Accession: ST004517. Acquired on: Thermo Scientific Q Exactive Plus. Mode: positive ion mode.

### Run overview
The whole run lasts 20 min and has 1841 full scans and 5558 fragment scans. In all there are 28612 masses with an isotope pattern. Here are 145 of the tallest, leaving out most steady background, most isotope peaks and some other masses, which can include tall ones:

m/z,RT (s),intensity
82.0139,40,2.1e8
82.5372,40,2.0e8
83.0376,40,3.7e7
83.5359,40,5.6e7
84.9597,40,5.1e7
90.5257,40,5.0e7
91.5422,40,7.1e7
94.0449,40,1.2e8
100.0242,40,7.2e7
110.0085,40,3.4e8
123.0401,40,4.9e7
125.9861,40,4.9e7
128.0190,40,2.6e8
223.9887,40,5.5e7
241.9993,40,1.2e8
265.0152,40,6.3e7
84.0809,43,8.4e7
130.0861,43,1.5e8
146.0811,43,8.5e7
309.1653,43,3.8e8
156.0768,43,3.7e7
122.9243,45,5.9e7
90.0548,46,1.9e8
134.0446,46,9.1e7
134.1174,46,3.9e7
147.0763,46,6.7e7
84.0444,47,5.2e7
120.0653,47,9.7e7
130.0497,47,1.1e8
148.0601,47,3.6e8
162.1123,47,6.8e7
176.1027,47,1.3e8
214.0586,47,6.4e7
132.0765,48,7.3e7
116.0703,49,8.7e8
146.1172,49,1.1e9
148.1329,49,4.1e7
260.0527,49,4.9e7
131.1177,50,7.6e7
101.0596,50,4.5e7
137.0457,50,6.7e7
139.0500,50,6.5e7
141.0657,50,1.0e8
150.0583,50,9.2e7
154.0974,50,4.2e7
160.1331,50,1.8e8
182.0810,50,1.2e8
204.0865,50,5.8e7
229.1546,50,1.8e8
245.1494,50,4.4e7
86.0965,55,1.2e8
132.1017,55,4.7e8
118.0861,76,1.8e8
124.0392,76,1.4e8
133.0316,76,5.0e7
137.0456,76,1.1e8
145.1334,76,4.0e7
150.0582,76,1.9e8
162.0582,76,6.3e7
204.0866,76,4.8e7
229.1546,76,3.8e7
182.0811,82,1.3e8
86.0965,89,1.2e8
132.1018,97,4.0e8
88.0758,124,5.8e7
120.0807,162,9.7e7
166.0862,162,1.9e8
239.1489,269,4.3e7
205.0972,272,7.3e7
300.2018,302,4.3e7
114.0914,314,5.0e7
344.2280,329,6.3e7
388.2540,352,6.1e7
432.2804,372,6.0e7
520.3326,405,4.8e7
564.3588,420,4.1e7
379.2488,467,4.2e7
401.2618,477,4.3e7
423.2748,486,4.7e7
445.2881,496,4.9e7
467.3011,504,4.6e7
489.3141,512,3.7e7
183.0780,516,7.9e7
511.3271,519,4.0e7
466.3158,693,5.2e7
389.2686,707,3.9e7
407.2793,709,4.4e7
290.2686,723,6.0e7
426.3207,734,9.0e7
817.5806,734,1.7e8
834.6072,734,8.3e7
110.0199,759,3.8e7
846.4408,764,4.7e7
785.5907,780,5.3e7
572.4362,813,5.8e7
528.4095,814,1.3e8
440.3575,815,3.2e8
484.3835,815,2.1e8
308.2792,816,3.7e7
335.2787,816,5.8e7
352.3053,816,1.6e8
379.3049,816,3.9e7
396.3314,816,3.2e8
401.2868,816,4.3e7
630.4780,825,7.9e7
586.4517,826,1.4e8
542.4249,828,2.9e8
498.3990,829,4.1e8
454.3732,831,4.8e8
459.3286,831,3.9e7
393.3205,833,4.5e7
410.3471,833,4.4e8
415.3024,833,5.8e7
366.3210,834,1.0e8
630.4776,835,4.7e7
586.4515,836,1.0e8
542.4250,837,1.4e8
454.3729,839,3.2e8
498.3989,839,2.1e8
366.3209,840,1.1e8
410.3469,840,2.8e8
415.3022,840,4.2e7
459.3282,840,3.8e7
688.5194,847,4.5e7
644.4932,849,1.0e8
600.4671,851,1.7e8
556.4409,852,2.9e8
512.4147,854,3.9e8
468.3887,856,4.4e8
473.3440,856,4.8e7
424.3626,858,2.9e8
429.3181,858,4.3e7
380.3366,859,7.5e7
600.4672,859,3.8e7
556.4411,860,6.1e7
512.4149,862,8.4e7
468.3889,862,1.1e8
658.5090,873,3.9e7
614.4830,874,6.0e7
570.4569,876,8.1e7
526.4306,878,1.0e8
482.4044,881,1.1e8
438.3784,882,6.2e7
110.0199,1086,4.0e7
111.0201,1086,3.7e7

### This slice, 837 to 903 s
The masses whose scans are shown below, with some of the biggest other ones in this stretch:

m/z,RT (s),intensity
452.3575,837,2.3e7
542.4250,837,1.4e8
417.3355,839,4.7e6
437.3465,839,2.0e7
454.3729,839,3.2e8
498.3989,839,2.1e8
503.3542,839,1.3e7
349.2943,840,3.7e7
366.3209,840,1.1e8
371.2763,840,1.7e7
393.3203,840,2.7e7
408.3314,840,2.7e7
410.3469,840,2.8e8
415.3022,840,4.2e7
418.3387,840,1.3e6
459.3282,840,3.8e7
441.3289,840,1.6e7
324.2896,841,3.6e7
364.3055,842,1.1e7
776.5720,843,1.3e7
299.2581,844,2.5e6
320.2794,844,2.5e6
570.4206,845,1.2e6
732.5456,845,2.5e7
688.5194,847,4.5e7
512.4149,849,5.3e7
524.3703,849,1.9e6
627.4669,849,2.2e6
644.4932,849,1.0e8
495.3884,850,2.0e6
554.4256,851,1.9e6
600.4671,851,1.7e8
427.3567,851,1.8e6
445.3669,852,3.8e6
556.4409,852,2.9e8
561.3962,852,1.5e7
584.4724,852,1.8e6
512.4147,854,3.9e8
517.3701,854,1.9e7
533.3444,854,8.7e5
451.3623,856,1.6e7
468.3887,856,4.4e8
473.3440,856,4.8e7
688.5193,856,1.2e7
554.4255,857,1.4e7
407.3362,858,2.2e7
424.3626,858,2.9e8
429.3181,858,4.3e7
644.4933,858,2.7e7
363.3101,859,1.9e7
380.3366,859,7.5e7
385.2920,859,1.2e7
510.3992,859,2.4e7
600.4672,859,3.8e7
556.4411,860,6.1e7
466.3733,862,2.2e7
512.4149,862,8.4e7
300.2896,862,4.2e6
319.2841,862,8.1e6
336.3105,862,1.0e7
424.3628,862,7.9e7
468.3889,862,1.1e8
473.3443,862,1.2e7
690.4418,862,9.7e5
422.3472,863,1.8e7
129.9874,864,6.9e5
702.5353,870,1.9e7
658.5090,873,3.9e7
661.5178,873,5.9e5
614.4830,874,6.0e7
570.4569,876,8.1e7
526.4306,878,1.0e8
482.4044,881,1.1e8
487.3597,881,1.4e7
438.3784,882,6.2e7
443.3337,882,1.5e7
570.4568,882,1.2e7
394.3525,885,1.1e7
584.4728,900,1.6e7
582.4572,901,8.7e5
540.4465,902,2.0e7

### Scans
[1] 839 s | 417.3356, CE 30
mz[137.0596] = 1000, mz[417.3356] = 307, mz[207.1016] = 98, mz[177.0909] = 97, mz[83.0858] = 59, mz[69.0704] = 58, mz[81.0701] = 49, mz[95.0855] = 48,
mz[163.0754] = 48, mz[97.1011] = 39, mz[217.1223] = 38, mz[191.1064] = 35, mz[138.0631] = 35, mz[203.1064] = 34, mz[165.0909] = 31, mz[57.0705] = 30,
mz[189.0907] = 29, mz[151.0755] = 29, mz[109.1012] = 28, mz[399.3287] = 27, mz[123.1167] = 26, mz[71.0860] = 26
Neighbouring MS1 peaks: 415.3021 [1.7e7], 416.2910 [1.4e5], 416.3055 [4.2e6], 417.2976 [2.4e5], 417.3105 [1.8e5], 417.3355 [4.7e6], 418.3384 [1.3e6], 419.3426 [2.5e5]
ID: The ion is C27H45O3+. (p = 0.99).
Assigned peaks:
  m/z 417.3356 C27H45O3+ precursor
  m/z 207.1016 C12H15O3+
  m/z 177.0909 C11H13O2+
  m/z 163.0754 C10H11O2+
  m/z 137.0596 C8H9O2+
  m/z 95.0855 C7H11+
  m/z 83.0858 C6H11+
  m/z 81.0701 C6H9+
  m/z 69.0704 C5H9+

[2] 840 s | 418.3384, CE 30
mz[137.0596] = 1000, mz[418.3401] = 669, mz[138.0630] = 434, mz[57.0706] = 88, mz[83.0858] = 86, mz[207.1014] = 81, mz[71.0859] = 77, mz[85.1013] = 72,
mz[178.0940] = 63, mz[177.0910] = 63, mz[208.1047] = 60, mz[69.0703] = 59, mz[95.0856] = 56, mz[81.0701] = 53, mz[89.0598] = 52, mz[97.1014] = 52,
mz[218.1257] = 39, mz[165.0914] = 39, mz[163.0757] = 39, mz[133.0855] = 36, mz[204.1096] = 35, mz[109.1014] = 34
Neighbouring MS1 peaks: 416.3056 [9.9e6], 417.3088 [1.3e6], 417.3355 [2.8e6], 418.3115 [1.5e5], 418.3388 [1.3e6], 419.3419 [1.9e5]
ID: The ion is C27H45O3+. The selected precursor is its M+1 isotope peak. (p = 0.93)

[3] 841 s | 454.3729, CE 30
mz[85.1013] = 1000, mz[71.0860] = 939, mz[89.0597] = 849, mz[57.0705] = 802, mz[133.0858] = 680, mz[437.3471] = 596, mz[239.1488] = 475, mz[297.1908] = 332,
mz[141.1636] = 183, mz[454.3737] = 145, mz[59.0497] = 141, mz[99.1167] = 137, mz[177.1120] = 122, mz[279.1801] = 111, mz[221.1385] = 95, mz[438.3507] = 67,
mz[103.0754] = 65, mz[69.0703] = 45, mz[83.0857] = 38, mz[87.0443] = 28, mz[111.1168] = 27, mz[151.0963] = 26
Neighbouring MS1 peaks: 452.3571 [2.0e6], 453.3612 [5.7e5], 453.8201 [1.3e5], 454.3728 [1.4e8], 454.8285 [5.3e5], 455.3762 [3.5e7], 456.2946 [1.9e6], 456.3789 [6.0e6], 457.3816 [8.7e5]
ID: Likely formula C23H48O7 ([M+NH4]+, ion C23H52NO7+). (p = 0.99). Class: Organooxygen compounds.
Ranked candidates for C23H48O7 [M+NH4]+:
  CCCCCCCCCCOCC(C)OCCOCCOCCOCCOCCO (in silico) (17%)
  none of these (83%)
Assigned peaks:
  m/z 454.3737 C23H52NO7+ precursor
  m/z 437.3471 C23H49O7+
  m/z 297.1908 C13H29O7+
  m/z 239.1488 C10H23O6+
  m/z 221.1385 C10H21O5+
  m/z 177.1120 C8H17O4+
  m/z 141.1636 C10H21+
  m/z 103.0754 C5H11O2+
  m/z 99.1167 C7H15+
  m/z 89.0597 C4H9O2+
  m/z 85.1013 C6H13+
  m/z 71.0860 C5H11+
  m/z 69.0703 C5H9+
  m/z 59.0497 C3H7O+
  m/z 57.0705 C4H9+

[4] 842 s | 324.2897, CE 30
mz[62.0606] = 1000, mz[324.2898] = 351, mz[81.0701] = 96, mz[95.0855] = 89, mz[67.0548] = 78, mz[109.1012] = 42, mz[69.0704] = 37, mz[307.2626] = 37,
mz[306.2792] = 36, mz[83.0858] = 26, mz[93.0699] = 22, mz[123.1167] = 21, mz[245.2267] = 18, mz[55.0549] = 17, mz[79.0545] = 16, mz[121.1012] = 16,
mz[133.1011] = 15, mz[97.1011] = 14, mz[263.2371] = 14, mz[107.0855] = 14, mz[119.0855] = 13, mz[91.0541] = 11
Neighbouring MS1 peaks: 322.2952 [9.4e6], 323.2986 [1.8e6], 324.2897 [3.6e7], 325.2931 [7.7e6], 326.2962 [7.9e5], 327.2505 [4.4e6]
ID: [M+H]+ of NAE 18:2, C20H37NO2. (p = 0.99).
Assigned peaks:
  m/z 324.2898 C20H38NO2+ precursor
  m/z 109.1012 C8H13+
  m/z 95.0855 C7H11+
  m/z 81.0701 C6H9+
  m/z 67.0548 C5H7+
  m/z 62.0606 C2H8NO+

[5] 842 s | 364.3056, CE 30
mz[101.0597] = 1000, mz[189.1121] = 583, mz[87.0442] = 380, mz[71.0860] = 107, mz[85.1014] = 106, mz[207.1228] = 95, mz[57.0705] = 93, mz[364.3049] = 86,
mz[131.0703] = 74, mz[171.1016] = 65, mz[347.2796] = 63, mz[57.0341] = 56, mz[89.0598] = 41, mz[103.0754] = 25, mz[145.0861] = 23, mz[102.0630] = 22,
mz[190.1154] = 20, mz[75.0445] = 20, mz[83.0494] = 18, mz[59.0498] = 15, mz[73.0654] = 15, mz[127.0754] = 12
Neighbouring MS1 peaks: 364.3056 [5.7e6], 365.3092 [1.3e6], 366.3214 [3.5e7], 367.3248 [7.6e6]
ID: Likely formula C19H38O5 ([M+NH4]+, ion C19H42NO5+). (p = 0.97). Class: Organooxygen compounds.
Ranked candidates for C19H38O5 [M+NH4]+:
  2-(decoxymethyl)-1,4,7,10-tetraoxacyclododecane, CCCCCCCCCCOCC1COCCOCCOCCO1 (34%)
  CCCCCCCCCCOCCOCCOCCOCC(C)=O (in silico) (5%)
  none of these (61%)
Assigned peaks:
  m/z 364.3049 C19H42NO5+ precursor
  m/z 347.2796 C19H39O5+
  m/z 207.1228 C9H19O5+
  m/z 189.1121 C9H17O4+
  m/z 171.1016 C9H15O3+
  m/z 131.0703 C6H11O3+
  m/z 101.0597 C5H9O2+
  m/z 87.0442 C4H7O2+
  m/z 85.1014 C6H13+
  m/z 71.0860 C5H11+
  m/z 57.0705 C4H9+
  m/z 57.0341 C3H5O+

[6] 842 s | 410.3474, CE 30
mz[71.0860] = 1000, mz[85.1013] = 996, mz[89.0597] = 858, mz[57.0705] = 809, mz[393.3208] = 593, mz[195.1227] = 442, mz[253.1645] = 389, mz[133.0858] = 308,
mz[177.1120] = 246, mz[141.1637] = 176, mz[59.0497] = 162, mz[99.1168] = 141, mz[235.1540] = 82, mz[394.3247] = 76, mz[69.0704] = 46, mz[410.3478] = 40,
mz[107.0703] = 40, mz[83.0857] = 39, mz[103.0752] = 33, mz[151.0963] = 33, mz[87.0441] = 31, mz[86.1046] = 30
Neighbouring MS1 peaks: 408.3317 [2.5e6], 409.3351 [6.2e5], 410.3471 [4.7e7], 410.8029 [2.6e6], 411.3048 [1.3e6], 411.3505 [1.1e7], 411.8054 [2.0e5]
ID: Likely formula C21H44O6 ([M+NH4]+, ion C21H48NO6+). (p = 0.98). Class: Organooxygen compounds.
Ranked candidates for C21H44O6 [M+NH4]+:
  CCCCCCCCCCOCCCOCCOCCOCCOCCO (in silico) (6%)
  CCCCCCCCCCOCC(C)OCCOCCOCCOCCO (in silico) (5%)
  none of these (89%)
Assigned peaks:
  m/z 410.3478 C21H48NO6+ precursor
  m/z 393.3208 C21H45O6+
  m/z 253.1645 C11H25O6+
  m/z 195.1227 C8H19O5+
  m/z 141.1637 C10H21+
  m/z 99.1168 C7H15+
  m/z 85.1013 C6H13+
  m/z 71.0860 C5H11+
  m/z 69.0704 C5H9+
  m/z 59.0497 C3H7O+
  m/z 57.0705 C4H9+

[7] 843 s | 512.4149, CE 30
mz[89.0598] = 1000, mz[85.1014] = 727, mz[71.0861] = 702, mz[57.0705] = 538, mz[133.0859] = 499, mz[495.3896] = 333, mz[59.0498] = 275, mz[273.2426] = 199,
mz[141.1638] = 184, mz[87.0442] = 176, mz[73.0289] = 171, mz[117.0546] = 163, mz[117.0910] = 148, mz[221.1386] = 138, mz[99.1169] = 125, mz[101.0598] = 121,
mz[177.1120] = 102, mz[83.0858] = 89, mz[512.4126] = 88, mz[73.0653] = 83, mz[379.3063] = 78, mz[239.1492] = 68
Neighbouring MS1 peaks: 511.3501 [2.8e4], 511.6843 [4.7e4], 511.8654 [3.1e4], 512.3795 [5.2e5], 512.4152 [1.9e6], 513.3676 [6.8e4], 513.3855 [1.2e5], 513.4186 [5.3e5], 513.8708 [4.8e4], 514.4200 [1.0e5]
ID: Tentatively Dodecylheptaglycol, CCCCCCCCCCCCOCCOCCOCCOCCOCCOCCOCCO or a related isomer (C26H54O8, [M+NH4]+). (p = 0.51). Class: Organooxygen compounds.
Assigned peaks:
  m/z 512.4126 C26H58NO8+ precursor
  m/z 495.3896 C26H55O8+
  m/z 379.3063 C20H43O6+
  m/z 273.2426 C16H33O3+
  m/z 239.1492 C10H23O6+
  m/z 221.1386 C10H21O5+
  m/z 177.1120 C8H17O4+
  m/z 141.1638 C10H21+
  m/z 117.0910 C6H13O2+
  m/z 117.0546 C5H9O3+
  m/z 101.0598 C5H9O2+
  m/z 99.1169 C7H15+
  m/z 89.0598 C4H9O2+
  m/z 87.0442 C4H7O2+
  m/z 85.1014 C6H13+
  m/z 83.0858 C6H11+
  m/z 73.0653 C4H9O+
  m/z 73.0289 C3H5O2+
  m/z 71.0861 C5H11+
  m/z 59.0498 C3H7O+
  m/z 57.0705 C4H9+

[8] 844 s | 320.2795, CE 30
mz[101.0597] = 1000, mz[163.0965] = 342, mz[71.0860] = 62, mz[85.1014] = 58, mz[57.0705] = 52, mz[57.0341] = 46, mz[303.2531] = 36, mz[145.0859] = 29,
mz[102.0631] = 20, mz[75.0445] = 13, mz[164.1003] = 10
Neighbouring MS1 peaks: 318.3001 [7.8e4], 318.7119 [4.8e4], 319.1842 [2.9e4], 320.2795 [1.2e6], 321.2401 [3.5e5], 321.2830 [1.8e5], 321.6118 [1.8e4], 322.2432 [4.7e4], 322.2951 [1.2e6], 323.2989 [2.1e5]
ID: Likely formula C17H34O4 ([M+NH4]+, ion C17H38NO4+). (p = 0.98). Class: Organooxygen compounds.
Assigned peaks:
  m/z 163.0965 C7H15O4+
  m/z 101.0597 C5H9O2+
  m/z 85.1014 C6H13+
  m/z 71.0860 C5H11+
  m/z 57.0705 C4H9+
  m/z 57.0341 C3H5O+

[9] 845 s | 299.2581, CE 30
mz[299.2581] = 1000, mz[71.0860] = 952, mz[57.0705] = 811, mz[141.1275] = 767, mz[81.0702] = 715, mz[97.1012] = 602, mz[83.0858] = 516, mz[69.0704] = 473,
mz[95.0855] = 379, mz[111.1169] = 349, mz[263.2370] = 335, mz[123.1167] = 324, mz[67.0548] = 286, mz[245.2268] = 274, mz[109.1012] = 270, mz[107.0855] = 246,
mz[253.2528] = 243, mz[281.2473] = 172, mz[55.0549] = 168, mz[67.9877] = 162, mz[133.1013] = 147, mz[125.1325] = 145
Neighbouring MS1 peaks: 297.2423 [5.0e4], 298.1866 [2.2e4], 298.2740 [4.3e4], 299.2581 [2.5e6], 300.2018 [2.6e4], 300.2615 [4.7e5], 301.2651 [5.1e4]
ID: The ion is C18H35O3+. (p = 1.00). Class: Fatty Acyls.
Assigned peaks:
  m/z 299.2581 C18H35O3+ precursor
  m/z 281.2473 C18H33O2+
  m/z 263.2370 C18H31O+
  m/z 253.2528 C17H33O+
  m/z 245.2268 C18H29+
  m/z 141.1275 C9H17O+
  m/z 125.1325 C9H17+
  m/z 123.1167 C9H15+
  m/z 111.1169 C8H15+
  m/z 109.1012 C8H13+
  m/z 107.0855 C8H11+
  m/z 97.1012 C7H13+
  m/z 95.0855 C7H11+
  m/z 83.0858 C6H11+
  m/z 81.0702 C6H9+
  m/z 71.0860 C5H11+
  m/z 69.0704 C5H9+
  m/z 67.0548 C5H7+
  m/z 57.0705 C4H9+
  m/z 55.0549 C4H7+

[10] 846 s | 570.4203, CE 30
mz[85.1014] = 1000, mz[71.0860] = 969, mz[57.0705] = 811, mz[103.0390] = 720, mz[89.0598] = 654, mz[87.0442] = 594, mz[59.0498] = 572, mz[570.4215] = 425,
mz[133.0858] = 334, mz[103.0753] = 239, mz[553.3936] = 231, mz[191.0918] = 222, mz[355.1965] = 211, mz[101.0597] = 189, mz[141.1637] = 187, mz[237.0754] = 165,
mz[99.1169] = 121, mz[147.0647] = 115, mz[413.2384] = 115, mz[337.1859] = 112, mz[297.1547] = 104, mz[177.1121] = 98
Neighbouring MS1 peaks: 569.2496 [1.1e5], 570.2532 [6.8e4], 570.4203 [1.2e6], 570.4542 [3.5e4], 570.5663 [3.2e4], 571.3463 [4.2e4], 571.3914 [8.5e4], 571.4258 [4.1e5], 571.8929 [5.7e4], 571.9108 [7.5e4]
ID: Likely formula C28H56O10 ([M+NH4]+, ion C28H60NO10+). (p = 0.93). Class: Carboxylic acids and derivatives.
Assigned peaks:
  m/z 570.4215 C28H60NO10+ precursor
  m/z 553.3936 C28H57O10+
  m/z 413.2384 C18H37O10+
  m/z 355.1965 C15H31O9+
  m/z 297.1547 C12H25O8+
  m/z 237.0754 C12H13O5+
  m/z 191.0918 C8H15O5+
  m/z 177.1121 C8H17O4+
  m/z 147.0647 C6H11O4+
  m/z 141.1637 C10H21+
  m/z 103.0753 C5H11O2+
  m/z 103.0390 C4H7O3+
  m/z 101.0597 C5H9O2+
  m/z 99.1169 C7H15+
  m/z 89.0598 C4H9O2+
  m/z 87.0442 C4H7O2+
  m/z 85.1014 C6H13+
  m/z 71.0860 C5H11+
  m/z 59.0498 C3H7O+
  m/z 57.0705 C4H9+

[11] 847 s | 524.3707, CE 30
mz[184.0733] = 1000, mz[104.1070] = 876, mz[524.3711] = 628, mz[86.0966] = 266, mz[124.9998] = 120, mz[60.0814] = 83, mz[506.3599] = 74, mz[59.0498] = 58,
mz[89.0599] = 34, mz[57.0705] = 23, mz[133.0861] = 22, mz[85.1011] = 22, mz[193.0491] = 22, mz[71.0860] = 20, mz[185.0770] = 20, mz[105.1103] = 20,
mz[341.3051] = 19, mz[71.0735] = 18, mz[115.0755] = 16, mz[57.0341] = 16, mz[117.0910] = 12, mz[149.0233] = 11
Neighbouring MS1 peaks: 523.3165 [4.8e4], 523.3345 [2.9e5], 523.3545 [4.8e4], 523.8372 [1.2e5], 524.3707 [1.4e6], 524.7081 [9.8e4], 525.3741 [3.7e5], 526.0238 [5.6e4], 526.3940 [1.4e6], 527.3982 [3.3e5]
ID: Fragments are those of a lysophosphatidylcholine. Mass fits LPC 18:0, C26H54NO7P, as [M+H]+. Branching and the place of the chain on the backbone are not determined.
Assigned peaks:
  m/z 524.3711 C26H55NO7P+ precursor
  m/z 506.3599 C26H53NO6P+
  m/z 184.0733 C5H15NO4P+
  m/z 124.9998 C2H6O4P+
  m/z 104.1070 C5H14NO+
  m/z 86.0966 C5H12N+
  m/z 60.0814 C3H10N+
  m/z 59.0498 C3H7O+

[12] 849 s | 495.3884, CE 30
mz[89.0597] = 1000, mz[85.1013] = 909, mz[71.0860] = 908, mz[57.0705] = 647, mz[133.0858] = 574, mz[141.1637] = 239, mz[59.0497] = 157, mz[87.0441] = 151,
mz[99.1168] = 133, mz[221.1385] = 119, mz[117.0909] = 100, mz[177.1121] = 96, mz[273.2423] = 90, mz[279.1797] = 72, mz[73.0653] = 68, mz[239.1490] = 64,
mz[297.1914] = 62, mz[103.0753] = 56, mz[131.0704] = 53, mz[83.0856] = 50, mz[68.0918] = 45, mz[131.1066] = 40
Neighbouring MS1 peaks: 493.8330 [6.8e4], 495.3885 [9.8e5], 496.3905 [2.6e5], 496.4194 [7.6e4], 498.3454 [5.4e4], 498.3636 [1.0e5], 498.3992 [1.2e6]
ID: Elutes with scan 7, and together they fit one molecule, C26H54O8, as [M+NH4]+ there and [M+H]+ here. So this ion is probably C26H55O8+.
Assigned peaks:
  m/z 239.1490 C10H23O6+
  m/z 221.1385 C10H21O5+
  m/z 177.1121 C8H17O4+
  m/z 131.1066 C7H15O2+
  m/z 99.1168 C7H15+
  m/z 89.0597 C4H9O2+
  m/z 87.0441 C4H7O2+
  m/z 85.1013 C6H13+
  m/z 83.0856 C6H11+
  m/z 73.0653 C4H9O+
  m/z 71.0860 C5H11+
  m/z 57.0705 C4H9+

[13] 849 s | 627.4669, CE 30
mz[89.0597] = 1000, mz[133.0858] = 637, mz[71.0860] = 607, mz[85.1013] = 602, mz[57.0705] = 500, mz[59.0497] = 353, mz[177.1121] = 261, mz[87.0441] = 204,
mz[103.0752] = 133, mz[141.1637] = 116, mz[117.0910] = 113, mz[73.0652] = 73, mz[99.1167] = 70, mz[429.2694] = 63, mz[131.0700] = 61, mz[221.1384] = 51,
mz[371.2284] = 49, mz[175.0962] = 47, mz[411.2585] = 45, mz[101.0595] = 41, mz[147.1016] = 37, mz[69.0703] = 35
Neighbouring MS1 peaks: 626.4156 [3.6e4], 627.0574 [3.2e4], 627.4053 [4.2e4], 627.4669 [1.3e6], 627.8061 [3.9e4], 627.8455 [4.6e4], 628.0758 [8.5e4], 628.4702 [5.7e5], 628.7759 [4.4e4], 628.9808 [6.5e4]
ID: Likely formula C32H66O11 ([M+H]+, ion C32H67O11+). (p = 0.95). Class: Organooxygen compounds.
Ranked candidates for C32H66O11 [M+H]+:
  CCCCCCCCCCCCOCCOCCOCCOCCOCCOCCOCCOCCOCCOCCO (50%)
  CC(C)CC(C)CC(CC(C)C)OCCOCCOCCOCCOCCOCCOCCOCCOCCOCCO (5%)
  none of these (45%)
Assigned peaks:
  m/z 429.2694 C19H41O10+
  m/z 411.2585 C19H39O9+
  m/z 371.2284 C16H35O9+
  m/z 221.1384 C10H21O5+
  m/z 177.1121 C8H17O4+
  m/z 175.0962 C8H15O4+
  m/z 141.1637 C10H21+
  m/z 131.0700 C6H11O3+
  m/z 117.0910 C6H13O2+
  m/z 103.0752 C5H11O2+
  m/z 101.0595 C5H9O2+
  m/z 99.1167 C7H15+
  m/z 89.0597 C4H9O2+
  m/z 87.0441 C4H7O2+
  m/z 85.1013 C6H13+
  m/z 73.0652 C4H9O+
  m/z 71.0860 C5H11+
  m/z 59.0497 C3H7O+
  m/z 57.0705 C4H9+

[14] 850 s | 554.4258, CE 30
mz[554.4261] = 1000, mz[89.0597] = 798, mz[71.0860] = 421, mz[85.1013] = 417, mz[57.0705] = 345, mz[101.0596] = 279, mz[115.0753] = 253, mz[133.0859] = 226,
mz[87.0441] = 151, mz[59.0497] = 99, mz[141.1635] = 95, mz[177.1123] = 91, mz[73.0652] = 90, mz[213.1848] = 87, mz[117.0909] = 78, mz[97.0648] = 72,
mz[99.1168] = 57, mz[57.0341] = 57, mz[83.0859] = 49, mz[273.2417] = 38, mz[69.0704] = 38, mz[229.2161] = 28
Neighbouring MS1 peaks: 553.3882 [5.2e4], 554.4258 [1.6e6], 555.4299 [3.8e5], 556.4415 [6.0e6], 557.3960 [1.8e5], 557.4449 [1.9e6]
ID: Likely formula C28H56O9 ([M+NH4]+, ion C28H60NO9+). (p = 0.78).
Assigned peaks:
  m/z 554.4261 C28H60NO9+ precursor
  m/z 273.2417 C16H33O3+
  m/z 213.1848 C13H25O2+
  m/z 177.1123 C8H17O4+
  m/z 141.1635 C10H21+
  m/z 117.0909 C6H13O2+
  m/z 115.0753 C6H11O2+
  m/z 101.0596 C5H9O2+
  m/z 99.1168 C7H15+
  m/z 97.0648 C6H9O+
  m/z 89.0597 C4H9O2+
  m/z 87.0441 C4H7O2+
  m/z 85.1013 C6H13+
  m/z 83.0859 C6H11+
  m/z 73.0652 C4H9O+
  m/z 71.0860 C5H11+
  m/z 69.0704 C5H9+
  m/z 59.0497 C3H7O+
  m/z 57.0705 C4H9+
  m/z 57.0341 C3H5O+

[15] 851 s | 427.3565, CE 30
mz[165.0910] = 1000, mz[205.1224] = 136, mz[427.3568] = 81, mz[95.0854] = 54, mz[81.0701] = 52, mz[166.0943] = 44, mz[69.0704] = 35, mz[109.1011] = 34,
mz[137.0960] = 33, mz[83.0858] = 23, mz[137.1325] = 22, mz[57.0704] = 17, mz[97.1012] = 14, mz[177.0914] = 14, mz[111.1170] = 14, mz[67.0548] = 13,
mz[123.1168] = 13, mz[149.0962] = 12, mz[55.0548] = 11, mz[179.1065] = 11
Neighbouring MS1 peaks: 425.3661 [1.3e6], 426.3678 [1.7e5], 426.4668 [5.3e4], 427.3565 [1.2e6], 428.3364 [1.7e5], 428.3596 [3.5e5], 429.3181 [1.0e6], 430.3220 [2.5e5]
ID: Likely formula C29H46O2 ([M+H]+, ion C29H47O2+). (p = 0.71). Class: Prenol lipids.
Ranked candidates for C29H46O2 [M+H]+:
  CC(C)=CCCC(C)=CCCC(C)CCCC1(C)CCc2c(C)c(O)c(C)c(C)c2O1 (46%)
  CC(C)=CCCC(C)=CCCC(C)=CCCC(C)CCc1c(C)c(O)c(C)c(C)c1O (6%)
  none of these (48%)
Assigned peaks:
  m/z 427.3568 C29H47O2+ precursor
  m/z 205.1224 C13H17O2+
  m/z 165.0910 C10H13O2+
  m/z 95.0854 C7H11+
  m/z 81.0701 C6H9+

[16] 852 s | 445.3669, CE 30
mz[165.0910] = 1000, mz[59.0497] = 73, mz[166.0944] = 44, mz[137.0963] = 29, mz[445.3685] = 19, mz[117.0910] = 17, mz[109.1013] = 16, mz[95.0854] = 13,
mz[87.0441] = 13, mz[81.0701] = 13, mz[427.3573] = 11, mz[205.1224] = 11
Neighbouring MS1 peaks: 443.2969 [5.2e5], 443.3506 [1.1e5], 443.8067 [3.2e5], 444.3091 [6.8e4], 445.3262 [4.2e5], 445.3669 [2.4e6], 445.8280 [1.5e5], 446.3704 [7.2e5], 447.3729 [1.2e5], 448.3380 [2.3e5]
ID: The ion is C29H49O3+. (p = 0.99).
Assigned peaks:
  m/z 445.3685 C29H49O3+ precursor
  m/z 165.0910 C10H13O2+
  m/z 59.0497 C3H7O+

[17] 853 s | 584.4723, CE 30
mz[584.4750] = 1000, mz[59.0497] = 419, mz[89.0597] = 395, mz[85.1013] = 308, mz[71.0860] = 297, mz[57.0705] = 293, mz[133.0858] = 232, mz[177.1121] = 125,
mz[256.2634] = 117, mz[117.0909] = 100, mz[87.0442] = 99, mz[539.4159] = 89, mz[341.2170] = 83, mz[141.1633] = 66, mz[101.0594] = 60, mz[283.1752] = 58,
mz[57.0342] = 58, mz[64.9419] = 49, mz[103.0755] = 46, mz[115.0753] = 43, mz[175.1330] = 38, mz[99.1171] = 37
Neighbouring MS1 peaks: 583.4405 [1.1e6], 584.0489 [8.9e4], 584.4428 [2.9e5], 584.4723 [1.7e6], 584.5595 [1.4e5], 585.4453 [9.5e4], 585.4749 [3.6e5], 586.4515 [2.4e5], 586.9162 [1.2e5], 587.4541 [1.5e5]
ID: The ion is C30H66NO9+. (p = 0.95). Class: Organooxygen compounds.
Assigned peaks:
  m/z 584.4750 C30H66NO9+ precursor
  m/z 539.4159 C28H59O9+
  m/z 341.2170 C15H33O8+
  m/z 283.1752 C12H27O7+
  m/z 256.2634 C16H34NO+
  m/z 177.1121 C8H17O4+
  m/z 175.1330 C9H19O3+
  m/z 141.1633 C10H21+
  m/z 117.0909 C6H13O2+
  m/z 115.0753 C6H11O2+
  m/z 103.0755 C5H11O2+
  m/z 101.0594 C5H9O2+
  m/z 99.1171 C7H15+
  m/z 89.0597 C4H9O2+
  m/z 87.0442 C4H7O2+
  m/z 85.1013 C6H13+
  m/z 71.0860 C5H11+
  m/z 59.0497 C3H7O+
  m/z 57.0705 C4H9+
  m/z 57.0342 C3H5O+

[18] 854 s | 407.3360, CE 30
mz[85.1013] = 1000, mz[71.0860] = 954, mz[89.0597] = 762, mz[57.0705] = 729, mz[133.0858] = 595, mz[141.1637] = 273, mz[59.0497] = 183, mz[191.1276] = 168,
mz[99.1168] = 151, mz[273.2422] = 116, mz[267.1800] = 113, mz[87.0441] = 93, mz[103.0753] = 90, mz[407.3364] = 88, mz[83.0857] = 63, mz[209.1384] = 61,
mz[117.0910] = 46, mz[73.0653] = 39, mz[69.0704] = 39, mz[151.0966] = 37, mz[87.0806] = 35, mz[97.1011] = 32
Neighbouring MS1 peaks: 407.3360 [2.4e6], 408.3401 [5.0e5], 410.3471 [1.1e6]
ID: The ion is C22H47O6+. (p = 1.00). Class: Organooxygen compounds.
Assigned peaks:
  m/z 407.3364 C22H47O6+ precursor
  m/z 273.2422 C16H33O3+
  m/z 267.1800 C12H27O6+
  m/z 209.1384 C9H21O5+
  m/z 191.1276 C9H19O4+
  m/z 141.1637 C10H21+
  m/z 117.0910 C6H13O2+
  m/z 103.0753 C5H11O2+
  m/z 99.1168 C7H15+
  m/z 87.0441 C4H7O2+
  m/z 85.1013 C6H13+
  m/z 83.0857 C6H11+
  m/z 71.0860 C5H11+
  m/z 59.0497 C3H7O+
  m/z 57.0705 C4H9+

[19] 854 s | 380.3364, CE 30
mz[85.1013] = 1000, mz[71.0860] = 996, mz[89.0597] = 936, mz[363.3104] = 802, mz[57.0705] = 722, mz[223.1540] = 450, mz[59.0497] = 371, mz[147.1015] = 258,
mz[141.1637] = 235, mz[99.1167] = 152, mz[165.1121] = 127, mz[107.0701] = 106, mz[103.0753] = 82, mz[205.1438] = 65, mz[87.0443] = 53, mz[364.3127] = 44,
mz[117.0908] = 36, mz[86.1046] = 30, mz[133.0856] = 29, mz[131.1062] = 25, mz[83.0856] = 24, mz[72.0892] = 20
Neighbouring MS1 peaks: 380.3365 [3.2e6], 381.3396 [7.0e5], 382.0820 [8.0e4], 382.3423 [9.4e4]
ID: Tentatively 2-[2-[2-[2-(5-methylundecoxy)ethoxy]ethoxy]ethoxy]ethanol, CCCCCCC(C)CCCCOCCOCCOCCOCCO or a related isomer (C20H42O5, [M+NH4]+). (p = 0.51). Class: Organooxygen compounds.
Assigned peaks:
  m/z 363.3104 C20H43O5+
  m/z 223.1540 C10H23O5+
  m/z 205.1438 C10H21O4+
  m/z 165.1121 C7H17O4+
  m/z 147.1015 C7H15O3+
  m/z 141.1637 C10H21+
  m/z 107.0701 C4H11O3+
  m/z 103.0753 C5H11O2+
  m/z 99.1167 C7H15+
  m/z 87.0443 C4H7O2+
  m/z 85.1013 C6H13+
  m/z 71.0860 C5H11+
  m/z 59.0497 C3H7O+
  m/z 57.0705 C4H9+

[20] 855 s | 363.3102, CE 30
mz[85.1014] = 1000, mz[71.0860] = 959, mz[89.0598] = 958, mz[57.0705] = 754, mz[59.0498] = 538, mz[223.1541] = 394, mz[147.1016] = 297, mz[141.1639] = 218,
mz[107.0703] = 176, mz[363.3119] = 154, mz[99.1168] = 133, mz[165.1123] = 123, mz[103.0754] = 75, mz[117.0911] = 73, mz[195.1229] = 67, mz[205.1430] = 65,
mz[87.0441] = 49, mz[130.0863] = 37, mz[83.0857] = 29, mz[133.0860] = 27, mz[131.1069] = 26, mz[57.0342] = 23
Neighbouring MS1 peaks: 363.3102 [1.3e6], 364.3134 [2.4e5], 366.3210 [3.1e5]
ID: Comes out with scan 19, and the two masses fit one molecule, C20H42O5, as [M+NH4]+ there and [M+H]+ here. That would make the ion C20H43O5+.
Assigned peaks:
  m/z 363.3119 C20H43O5+ precursor
  m/z 223.1541 C10H23O5+
  m/z 205.1430 C10H21O4+
  m/z 195.1229 C8H19O5+
  m/z 165.1123 C7H17O4+
  m/z 147.1016 C7H15O3+
  m/z 141.1639 C10H21+
  m/z 117.0911 C6H13O2+
  m/z 107.0703 C4H11O3+
  m/z 103.0754 C5H11O2+
  m/z 99.1168 C7H15+
  m/z 87.0441 C4H7O2+
  m/z 85.1014 C6H13+
  m/z 71.0860 C5H11+
  m/z 59.0498 C3H7O+
  m/z 57.0705 C4H9+

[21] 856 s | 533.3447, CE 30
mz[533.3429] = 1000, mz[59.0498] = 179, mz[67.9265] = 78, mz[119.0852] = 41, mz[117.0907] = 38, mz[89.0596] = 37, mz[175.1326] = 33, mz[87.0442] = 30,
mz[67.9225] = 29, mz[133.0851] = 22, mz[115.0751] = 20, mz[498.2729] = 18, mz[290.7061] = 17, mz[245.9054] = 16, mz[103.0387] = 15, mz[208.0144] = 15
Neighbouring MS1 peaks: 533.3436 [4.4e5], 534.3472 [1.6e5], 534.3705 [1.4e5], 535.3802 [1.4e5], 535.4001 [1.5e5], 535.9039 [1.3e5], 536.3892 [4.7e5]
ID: Likely formula C26H54O8 ([M+K]+, ion C26H54KO8+). (p = 0.84). Class: Organooxygen compounds. This ion alone may not settle the call.
Assigned peaks:
  m/z 533.3429 C26H54KO8+ precursor
  m/z 175.1326 C9H19O3+
  m/z 119.0852 C9H11+
  m/z 117.0907 C6H13O2+
  m/z 115.0751 C6H11O2+
  m/z 103.0387 C4H7O3+
  m/z 89.0596 C4H9O2+
  m/z 87.0442 C4H7O2+
  m/z 59.0498 C3H7O+

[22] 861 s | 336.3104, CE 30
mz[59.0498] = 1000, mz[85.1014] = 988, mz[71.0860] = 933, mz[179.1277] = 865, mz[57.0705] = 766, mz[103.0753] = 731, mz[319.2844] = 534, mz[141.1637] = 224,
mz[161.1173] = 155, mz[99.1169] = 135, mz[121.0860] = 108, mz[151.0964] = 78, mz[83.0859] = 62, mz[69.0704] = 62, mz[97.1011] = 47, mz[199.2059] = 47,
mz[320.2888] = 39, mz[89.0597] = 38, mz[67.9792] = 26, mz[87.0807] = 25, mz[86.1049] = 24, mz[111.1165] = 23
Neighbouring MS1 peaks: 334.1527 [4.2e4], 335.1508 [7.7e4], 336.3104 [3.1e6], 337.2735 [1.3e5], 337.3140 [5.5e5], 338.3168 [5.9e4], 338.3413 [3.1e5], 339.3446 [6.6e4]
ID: Likely formula C18H38O4 ([M+NH4]+, ion C18H42NO4+). (p = 0.93).
Assigned peaks:
  m/z 319.2844 C18H39O4+
  m/z 179.1277 C8H19O4+
  m/z 161.1173 C8H17O3+
  m/z 151.0964 C6H15O4+
  m/z 141.1637 C10H21+
  m/z 121.0860 C5H13O3+
  m/z 103.0753 C5H11O2+
  m/z 99.1169 C7H15+
  m/z 97.1011 C7H13+
  m/z 85.1014 C6H13+
  m/z 83.0859 C6H11+
  m/z 71.0860 C5H11+
  m/z 69.0704 C5H9+
  m/z 59.0498 C3H7O+
  m/z 57.0705 C4H9+

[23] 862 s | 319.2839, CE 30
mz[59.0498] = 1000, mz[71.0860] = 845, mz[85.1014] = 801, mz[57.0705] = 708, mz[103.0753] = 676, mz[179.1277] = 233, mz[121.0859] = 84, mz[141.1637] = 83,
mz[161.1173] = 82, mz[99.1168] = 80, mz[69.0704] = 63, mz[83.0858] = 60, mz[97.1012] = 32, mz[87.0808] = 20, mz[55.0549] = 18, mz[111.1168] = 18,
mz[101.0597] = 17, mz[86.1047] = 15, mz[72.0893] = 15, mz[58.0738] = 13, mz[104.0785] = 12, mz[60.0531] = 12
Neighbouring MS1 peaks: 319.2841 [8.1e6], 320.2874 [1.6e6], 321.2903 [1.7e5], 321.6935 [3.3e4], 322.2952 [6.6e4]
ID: Appears at about the same time as scan 22, and together they fit one molecule, C18H38O4, as [M+NH4]+ there and [M+H]+ here. So this ion is probably C18H39O4+.
Assigned peaks:
  m/z 179.1277 C8H19O4+
  m/z 161.1173 C8H17O3+
  m/z 141.1637 C10H21+
  m/z 121.0859 C5H13O3+
  m/z 103.0753 C5H11O2+
  m/z 99.1168 C7H15+
  m/z 85.1014 C6H13+
  m/z 83.0858 C6H11+
  m/z 71.0860 C5H11+
  m/z 69.0704 C5H9+
  m/z 59.0498 C3H7O+
  m/z 57.0705 C4H9+

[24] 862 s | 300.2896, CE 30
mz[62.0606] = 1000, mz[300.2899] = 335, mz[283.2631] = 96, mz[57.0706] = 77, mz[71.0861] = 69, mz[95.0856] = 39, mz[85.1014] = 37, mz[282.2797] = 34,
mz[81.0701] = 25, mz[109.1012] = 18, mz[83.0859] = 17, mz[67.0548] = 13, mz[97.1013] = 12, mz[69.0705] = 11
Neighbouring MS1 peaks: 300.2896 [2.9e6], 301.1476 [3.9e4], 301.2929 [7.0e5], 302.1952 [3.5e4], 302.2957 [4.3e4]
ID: [M+H]+, C18H37NO2, CCCCCCCCCCCCCCCC(=O)NCCO, Palmitoylethanolamide [level 2] In shorthand, NAE 16:0. Chain, branch and double-bond positions are not determined. (Carboximidic acids and derivatives).
Assigned peaks:
  m/z 300.2899 C18H38NO2+ precursor
  m/z 283.2631 C18H35O2+
  m/z 282.2797 C18H36NO+
  m/z 109.1012 C8H13+
  m/z 97.1013 C7H13+
  m/z 95.0856 C7H11+
  m/z 85.1014 C6H13+
  m/z 83.0859 C6H11+
  m/z 81.0701 C6H9+
  m/z 71.0861 C5H11+
  m/z 69.0705 C5H9+
  m/z 67.0548 C5H7+
  m/z 62.0606 C2H8NO+
  m/z 57.0706 C4H9+

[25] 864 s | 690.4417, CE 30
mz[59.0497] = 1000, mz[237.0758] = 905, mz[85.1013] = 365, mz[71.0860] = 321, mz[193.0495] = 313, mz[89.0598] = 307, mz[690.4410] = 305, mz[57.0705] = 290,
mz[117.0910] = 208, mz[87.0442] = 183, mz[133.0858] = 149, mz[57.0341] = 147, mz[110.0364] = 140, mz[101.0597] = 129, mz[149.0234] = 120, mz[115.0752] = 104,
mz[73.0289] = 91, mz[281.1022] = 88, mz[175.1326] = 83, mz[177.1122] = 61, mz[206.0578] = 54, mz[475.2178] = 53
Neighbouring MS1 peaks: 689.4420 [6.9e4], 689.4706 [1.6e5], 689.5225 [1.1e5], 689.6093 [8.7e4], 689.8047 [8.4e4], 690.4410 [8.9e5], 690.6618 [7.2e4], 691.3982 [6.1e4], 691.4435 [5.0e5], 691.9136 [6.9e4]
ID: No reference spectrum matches. Formula: undetermined. By mass alone: 117.0910 C6H13O2+, 115.0752 C6H11O2+, 101.0597 C5H9O2+, 89.0598 C4H9O2+, 87.0442 C4H7O2+, 85.1013 C6H13+, 73.0289 C3H5O2+, 71.0860 C5H11+, 59.0497 C3H7O+, 57.0705 C4H9+, 57.0341 C3H5O+. Commonly read as 89.0598 (polyethylene glycol unit), though other structures fit.

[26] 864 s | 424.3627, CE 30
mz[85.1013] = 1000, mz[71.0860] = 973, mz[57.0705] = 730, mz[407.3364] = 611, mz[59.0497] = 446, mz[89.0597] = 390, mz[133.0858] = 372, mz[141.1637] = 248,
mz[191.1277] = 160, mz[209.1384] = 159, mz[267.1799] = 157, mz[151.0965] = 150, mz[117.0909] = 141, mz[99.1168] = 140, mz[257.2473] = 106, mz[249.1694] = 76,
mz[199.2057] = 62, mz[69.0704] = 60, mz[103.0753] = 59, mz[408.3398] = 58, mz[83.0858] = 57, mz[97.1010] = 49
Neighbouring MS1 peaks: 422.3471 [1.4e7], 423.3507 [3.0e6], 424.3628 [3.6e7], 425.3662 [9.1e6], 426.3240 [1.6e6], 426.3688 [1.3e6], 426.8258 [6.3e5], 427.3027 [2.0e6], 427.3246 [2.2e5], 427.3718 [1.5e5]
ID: Likely formula C22H46O6 ([M+NH4]+, ion C22H50NO6+). (p = 0.95). Class: Organooxygen compounds.
Assigned peaks:
  m/z 407.3364 C22H47O6+
  m/z 267.1799 C12H27O6+
  m/z 209.1384 C9H21O5+
  m/z 199.2057 C13H27O+
  m/z 191.1277 C9H19O4+
  m/z 151.0965 C6H15O4+
  m/z 141.1637 C10H21+
  m/z 117.0909 C6H13O2+
  m/z 103.0753 C5H11O2+
  m/z 99.1168 C7H15+
  m/z 97.1010 C7H13+
  m/z 85.1013 C6H13+
  m/z 83.0858 C6H11+
  m/z 71.0860 C5H11+
  m/z 69.0704 C5H9+
  m/z 59.0497 C3H7O+
  m/z 57.0705 C4H9+

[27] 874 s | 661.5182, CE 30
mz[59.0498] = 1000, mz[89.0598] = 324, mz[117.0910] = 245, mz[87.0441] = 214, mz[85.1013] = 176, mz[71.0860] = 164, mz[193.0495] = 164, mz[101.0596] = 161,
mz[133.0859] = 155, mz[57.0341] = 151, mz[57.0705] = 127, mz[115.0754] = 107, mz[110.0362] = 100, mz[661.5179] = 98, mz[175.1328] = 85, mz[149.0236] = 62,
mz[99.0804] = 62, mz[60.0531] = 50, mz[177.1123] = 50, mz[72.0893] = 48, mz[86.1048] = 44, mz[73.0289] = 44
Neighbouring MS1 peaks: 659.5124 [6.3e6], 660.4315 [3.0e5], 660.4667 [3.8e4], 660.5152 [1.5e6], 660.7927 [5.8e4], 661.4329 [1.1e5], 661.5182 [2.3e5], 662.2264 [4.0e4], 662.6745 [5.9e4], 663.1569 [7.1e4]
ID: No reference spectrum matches. Formula: undetermined. By mass alone: 117.0910 C6H13O2+, 115.0754 C6H11O2+, 101.0596 C5H9O2+, 99.0804 C6H11O+, 89.0598 C4H9O2+, 87.0441 C4H7O2+, 85.1013 C6H13+, 71.0860 C5H11+, 59.0498 C3H7O+, 57.0705 C4H9+, 57.0341 C3H5O+. Commonly read as 89.0598 (polyethylene glycol unit), though other structures fit. The spectrum may be mixed.

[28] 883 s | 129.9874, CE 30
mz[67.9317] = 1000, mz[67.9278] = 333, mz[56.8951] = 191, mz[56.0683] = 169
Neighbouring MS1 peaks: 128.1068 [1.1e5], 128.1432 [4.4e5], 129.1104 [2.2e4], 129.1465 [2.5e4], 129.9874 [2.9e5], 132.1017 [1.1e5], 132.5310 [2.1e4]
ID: Likely inorganic or metal-containing ion. (p = 0.65)

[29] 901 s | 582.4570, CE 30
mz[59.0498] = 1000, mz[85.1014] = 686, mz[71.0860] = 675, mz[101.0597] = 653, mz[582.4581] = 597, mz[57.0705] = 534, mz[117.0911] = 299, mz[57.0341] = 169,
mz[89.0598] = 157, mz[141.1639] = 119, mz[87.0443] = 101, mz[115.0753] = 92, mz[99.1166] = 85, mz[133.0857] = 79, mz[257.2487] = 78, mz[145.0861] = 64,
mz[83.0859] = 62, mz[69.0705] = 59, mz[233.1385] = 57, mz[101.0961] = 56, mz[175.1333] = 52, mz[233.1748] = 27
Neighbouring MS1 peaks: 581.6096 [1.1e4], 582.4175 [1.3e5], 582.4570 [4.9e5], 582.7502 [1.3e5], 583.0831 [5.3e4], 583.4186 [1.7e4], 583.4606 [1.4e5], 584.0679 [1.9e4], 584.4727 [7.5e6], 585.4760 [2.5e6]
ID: Likely formula C30H60O9 ([M+NH4]+, ion C30H64NO9+). (p = 0.77).
Assigned peaks:
  m/z 582.4581 C30H64NO9+ precursor
  m/z 233.1385 C11H21O5+
  m/z 175.1333 C9H19O3+
  m/z 145.0861 C7H13O3+
  m/z 141.1639 C10H21+
  m/z 117.0911 C6H13O2+
  m/z 115.0753 C6H11O2+
  m/z 101.0961 C6H13O+
  m/z 101.0597 C5H9O2+
  m/z 99.1166 C7H15+
  m/z 89.0598 C4H9O2+
  m/z 87.0443 C4H7O2+
  m/z 85.1014 C6H13+
  m/z 83.0859 C6H11+
  m/z 71.0860 C5H11+
  m/z 69.0705 C5H9+
  m/z 59.0498 C3H7O+
  m/z 57.0705 C4H9+
  m/z 57.0341 C3H5O+

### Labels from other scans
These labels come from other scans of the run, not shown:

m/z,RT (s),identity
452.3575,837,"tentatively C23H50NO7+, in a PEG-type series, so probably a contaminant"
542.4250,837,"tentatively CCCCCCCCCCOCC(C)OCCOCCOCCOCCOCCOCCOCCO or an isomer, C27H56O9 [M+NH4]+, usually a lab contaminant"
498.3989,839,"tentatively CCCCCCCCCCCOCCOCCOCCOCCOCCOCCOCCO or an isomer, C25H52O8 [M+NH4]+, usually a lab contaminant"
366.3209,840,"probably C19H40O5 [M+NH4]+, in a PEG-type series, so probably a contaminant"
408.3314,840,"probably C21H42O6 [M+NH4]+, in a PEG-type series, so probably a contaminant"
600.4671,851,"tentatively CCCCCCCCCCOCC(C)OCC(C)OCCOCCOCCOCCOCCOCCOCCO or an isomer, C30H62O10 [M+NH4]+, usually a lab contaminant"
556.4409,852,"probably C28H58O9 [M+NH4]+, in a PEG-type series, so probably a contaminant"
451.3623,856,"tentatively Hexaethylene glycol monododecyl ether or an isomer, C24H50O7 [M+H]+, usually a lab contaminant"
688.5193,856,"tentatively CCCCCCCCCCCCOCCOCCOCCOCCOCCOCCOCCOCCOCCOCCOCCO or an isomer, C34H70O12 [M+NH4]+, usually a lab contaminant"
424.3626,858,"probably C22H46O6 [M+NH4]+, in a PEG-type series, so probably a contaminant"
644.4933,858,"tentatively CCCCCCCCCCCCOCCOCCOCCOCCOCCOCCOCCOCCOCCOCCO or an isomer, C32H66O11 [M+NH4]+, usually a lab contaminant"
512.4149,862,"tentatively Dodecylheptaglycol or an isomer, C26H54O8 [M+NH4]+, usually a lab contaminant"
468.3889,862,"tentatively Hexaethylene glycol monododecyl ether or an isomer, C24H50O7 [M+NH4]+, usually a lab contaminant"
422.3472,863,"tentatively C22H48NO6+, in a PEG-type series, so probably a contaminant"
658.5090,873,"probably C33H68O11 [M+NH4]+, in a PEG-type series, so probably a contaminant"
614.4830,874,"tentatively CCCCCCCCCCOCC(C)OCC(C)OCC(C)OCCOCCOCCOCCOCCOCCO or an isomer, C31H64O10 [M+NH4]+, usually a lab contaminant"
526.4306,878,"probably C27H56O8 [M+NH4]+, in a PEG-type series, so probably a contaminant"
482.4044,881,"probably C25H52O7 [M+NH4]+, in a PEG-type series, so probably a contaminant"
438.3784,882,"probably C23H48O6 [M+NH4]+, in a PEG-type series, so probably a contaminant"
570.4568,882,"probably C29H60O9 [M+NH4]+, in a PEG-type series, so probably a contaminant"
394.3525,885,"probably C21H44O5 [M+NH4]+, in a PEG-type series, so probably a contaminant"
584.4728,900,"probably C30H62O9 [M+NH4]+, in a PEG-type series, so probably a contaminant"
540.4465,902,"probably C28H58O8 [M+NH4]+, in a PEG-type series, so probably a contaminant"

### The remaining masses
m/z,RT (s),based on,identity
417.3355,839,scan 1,C27H45O3+
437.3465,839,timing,"probably [M+H]+ of the molecule that gives 454.3729 (C23H48O7), in a PEG-type series, so probably a contaminant"
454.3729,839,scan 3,"probably C23H48O7 [M+NH4]+, in a PEG-type series, so probably a contaminant"
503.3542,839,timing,"probably [M+Na]+ of the molecule that gives 498.3989 (tentatively CCCCCCCCCCCOCCOCCOCCOCCOCCOCCOCCO or an isomer), usually a lab contaminant"
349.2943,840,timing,"probably [M+H]+ of the molecule that gives 366.3209 (C19H40O5), in a PEG-type series, so probably a contaminant"
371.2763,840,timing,"probably [M+Na]+ of the molecule that gives 366.3209 (C19H40O5), in a PEG-type series, so probably a contaminant"
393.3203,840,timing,"probably [M+H]+ of the molecule that gives 410.3469 (C21H44O6), in a PEG-type series, so probably a contaminant"
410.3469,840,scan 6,"probably C21H44O6 [M+NH4]+, in a PEG-type series, so probably a contaminant"
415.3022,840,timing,"probably [M+Na]+ of the molecule that gives 410.3469 (C21H44O6), in a PEG-type series, so probably a contaminant"
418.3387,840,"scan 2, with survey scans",probably an isotope peak of 417.3355
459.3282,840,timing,"probably [M+Na]+ of the molecule that gives 454.3729 (C23H48O7), in a PEG-type series, so probably a contaminant"
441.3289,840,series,"likely a PEG-type polymer or detergent, in a series with steps of C2H4O"
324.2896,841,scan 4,"NAE 18:2, C20H37NO2 [M+H]+"
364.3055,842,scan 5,"probably C19H38O5 [M+NH4]+, in a PEG-type series, so probably a contaminant"
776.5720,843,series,"likely a PEG-type polymer or detergent, in a series with steps of C2H4O"
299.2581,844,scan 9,C18H35O3+
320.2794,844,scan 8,"probably C17H34O4 [M+NH4]+, in a PEG-type series, so probably a contaminant"
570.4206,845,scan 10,probably C28H56O10 [M+NH4]+
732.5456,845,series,"likely a PEG-type polymer or detergent, in a series with steps of C2H4O"
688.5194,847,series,"likely a PEG-type polymer or detergent, in a series with steps of C2H4O"
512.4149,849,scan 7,"tentatively Dodecylheptaglycol or an isomer, C26H54O8 [M+NH4]+, usually a lab contaminant"
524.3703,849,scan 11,"LPC 18:0, C26H54NO7P [M+H]+"
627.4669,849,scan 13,"probably C32H66O11 [M+H]+, in a PEG-type series, so probably a contaminant"
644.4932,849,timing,"probably [M+NH4]+ of the molecule that gives 627.4669 (C32H66O11), in a PEG-type series, so probably a contaminant"
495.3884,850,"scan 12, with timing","probably [M+H]+ of the molecule that gives 512.4149 (tentatively Dodecylheptaglycol or an isomer), usually a lab contaminant"
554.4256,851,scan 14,probably C28H56O9 [M+NH4]+
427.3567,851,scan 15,probably C29H46O2 [M+H]+
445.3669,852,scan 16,C29H49O3+
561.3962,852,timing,"probably [M+Na]+ of the molecule that gives 556.4409 (C28H58O9), in a PEG-type series, so probably a contaminant"
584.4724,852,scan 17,C30H66NO9+
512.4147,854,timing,probably [M+NH4]+ of the molecule that gives 533.3444 (C26H54O8)
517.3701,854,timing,probably [M+Na]+ of the molecule that gives 533.3444 (C26H54O8)
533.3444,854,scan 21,probably C26H54O8 [M+K]+
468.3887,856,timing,"probably [M+NH4]+ of the molecule that gives 451.3623 (tentatively Hexaethylene glycol monododecyl ether or an isomer), usually a lab contaminant"
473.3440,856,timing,"probably [M+Na]+ of the molecule that gives 451.3623 (tentatively Hexaethylene glycol monododecyl ether or an isomer), usually a lab contaminant"
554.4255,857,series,"likely a PEG-type polymer or detergent, in a series with steps of C2H4O"
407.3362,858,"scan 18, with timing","probably [M+H]+ of the molecule that gives 424.3626 (C22H46O6), in a PEG-type series, so probably a contaminant"
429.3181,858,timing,"probably [M+Na]+ of the molecule that gives 424.3626 (C22H46O6), in a PEG-type series, so probably a contaminant"
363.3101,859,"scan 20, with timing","probably [M+H]+ of the molecule that gives 380.3366 (C20H42O5), usually a lab contaminant"
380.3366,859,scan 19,"tentatively 2-[2-[2-[2-(5-methylundecoxy)ethoxy]ethoxy]ethoxy]ethanol or an isomer, C20H42O5 [M+NH4]+, usually a lab contaminant"
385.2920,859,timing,"probably [M+Na]+ of the molecule that gives 380.3366 (C20H42O5), usually a lab contaminant"
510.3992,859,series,"likely a PEG-type polymer or detergent, in a series with steps of C2H4O"
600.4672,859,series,"likely a PEG-type polymer or detergent, in a series with steps of C2H4O"
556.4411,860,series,"likely a PEG-type polymer or detergent, in a series with steps of C2H4O"
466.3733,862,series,"likely a PEG-type polymer or detergent, in a series with steps of C2H4O"
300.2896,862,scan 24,"putatively Palmitoylethanolamide or an isomer, C18H37NO2 [M+H]+"
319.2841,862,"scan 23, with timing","probably [M+H]+ of the molecule that gives 336.3105 (C18H38O4), in a PEG-type series, so probably a contaminant"
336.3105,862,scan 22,"probably C18H38O4 [M+NH4]+, in a PEG-type series, so probably a contaminant"
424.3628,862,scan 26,probably C22H46O6 [M+NH4]+
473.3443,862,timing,"probably [M+Na]+ of the molecule that gives 468.3889 (tentatively Hexaethylene glycol monododecyl ether or an isomer), usually a lab contaminant"
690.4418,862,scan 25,unknown
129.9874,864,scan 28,probably an inorganic or metal-containing ion
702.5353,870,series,"likely a PEG-type polymer or detergent, in a series with steps of C2H4O"
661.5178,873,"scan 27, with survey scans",probably an isotope peak of 658.5090
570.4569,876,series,"likely a PEG-type polymer or detergent, in a series with steps of C2H4O"
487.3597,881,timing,"probably [M+Na]+ of the molecule that gives 482.4044 (C25H52O7), in a PEG-type series, so probably a contaminant"
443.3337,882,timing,"probably [M+Na]+ of the molecule that gives 438.3784 (C23H48O6), in a PEG-type series, so probably a contaminant"
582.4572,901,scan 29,probably C30H60O9 [M+NH4]+

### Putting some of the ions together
- At 839 s, 2 masses probably come from one molecule, tentatively CCCCCCCCCCCOCCOCCOCCOCCOCCOCCOCCO or an isomer (C25H52O8), usually a lab contaminant: 498.3989 [M+NH4]+ and 503.3542 [M+Na]+.
- At 839 s, 3 masses probably come from one molecule, C23H48O7, in a PEG-type series, so probably a contaminant: 454.3729 [M+NH4]+, 437.3465 [M+H]+ and 459.3282 [M+Na]+.
- At 840 s, 3 masses probably come from one molecule, C21H44O6, in a PEG-type series, so probably a contaminant: 410.3469 [M+NH4]+, 393.3203 [M+H]+ and 415.3022 [M+Na]+.
- At 840 s, 3 masses probably come from one molecule, C19H40O5, in a PEG-type series, so probably a contaminant: 366.3209 [M+NH4]+, 349.2943 [M+H]+ and 371.2763 [M+Na]+.
- At 849 s, 2 masses probably come from one molecule, tentatively Dodecylheptaglycol or an isomer (C26H54O8), usually a lab contaminant: 512.4149 [M+NH4]+ and 495.3884 [M+H]+.
- At 849 s, 2 masses probably come from one molecule, C32H66O11, in a PEG-type series, so probably a contaminant: 627.4669 [M+H]+ and 644.4932 [M+NH4]+.
- At 852 s, 2 masses probably come from one molecule, C28H58O9, in a PEG-type series, so probably a contaminant: 556.4409 [M+NH4]+ and 561.3962 [M+Na]+.
- At 854 s, 3 masses probably come from one molecule, C26H54O8: 533.3444 [M+K]+, 517.3701 [M+Na]+ and 512.4147 [M+NH4]+.
- At 856 s, 3 masses probably come from one molecule, tentatively Hexaethylene glycol monododecyl ether or an isomer (C24H50O7), usually a lab contaminant: 451.3623 [M+H]+, 473.3440 [M+Na]+ and 468.3887 [M+NH4]+.
- At 858 s, 3 masses probably come from one molecule, C22H46O6, in a PEG-type series, so probably a contaminant: 424.3626 [M+NH4]+, 407.3362 [M+H]+ and 429.3181 [M+Na]+.
- At 859 s, 3 masses probably come from one molecule, tentatively 2-[2-[2-[2-(5-methylundecoxy)ethoxy]ethoxy]ethoxy]ethanol or an isomer (C20H42O5), usually a lab contaminant: 380.3366 [M+NH4]+, 363.3101 [M+H]+ and 385.2920 [M+Na]+.
- At 862 s, 2 masses probably come from one molecule, tentatively Hexaethylene glycol monododecyl ether or an isomer (C24H50O7), usually a lab contaminant: 468.3889 [M+NH4]+ and 473.3443 [M+Na]+.
- At 862 s, 2 masses probably come from one molecule, C18H38O4, in a PEG-type series, so probably a contaminant: 336.3105 [M+NH4]+ and 319.2841 [M+H]+.
- At 881 s, 2 masses probably come from one molecule, C25H52O7, in a PEG-type series, so probably a contaminant: 482.4044 [M+NH4]+ and 487.3597 [M+Na]+.
- At 882 s, 2 masses probably come from one molecule, C23H48O6, in a PEG-type series, so probably a contaminant: 438.3784 [M+NH4]+ and 443.3337 [M+Na]+.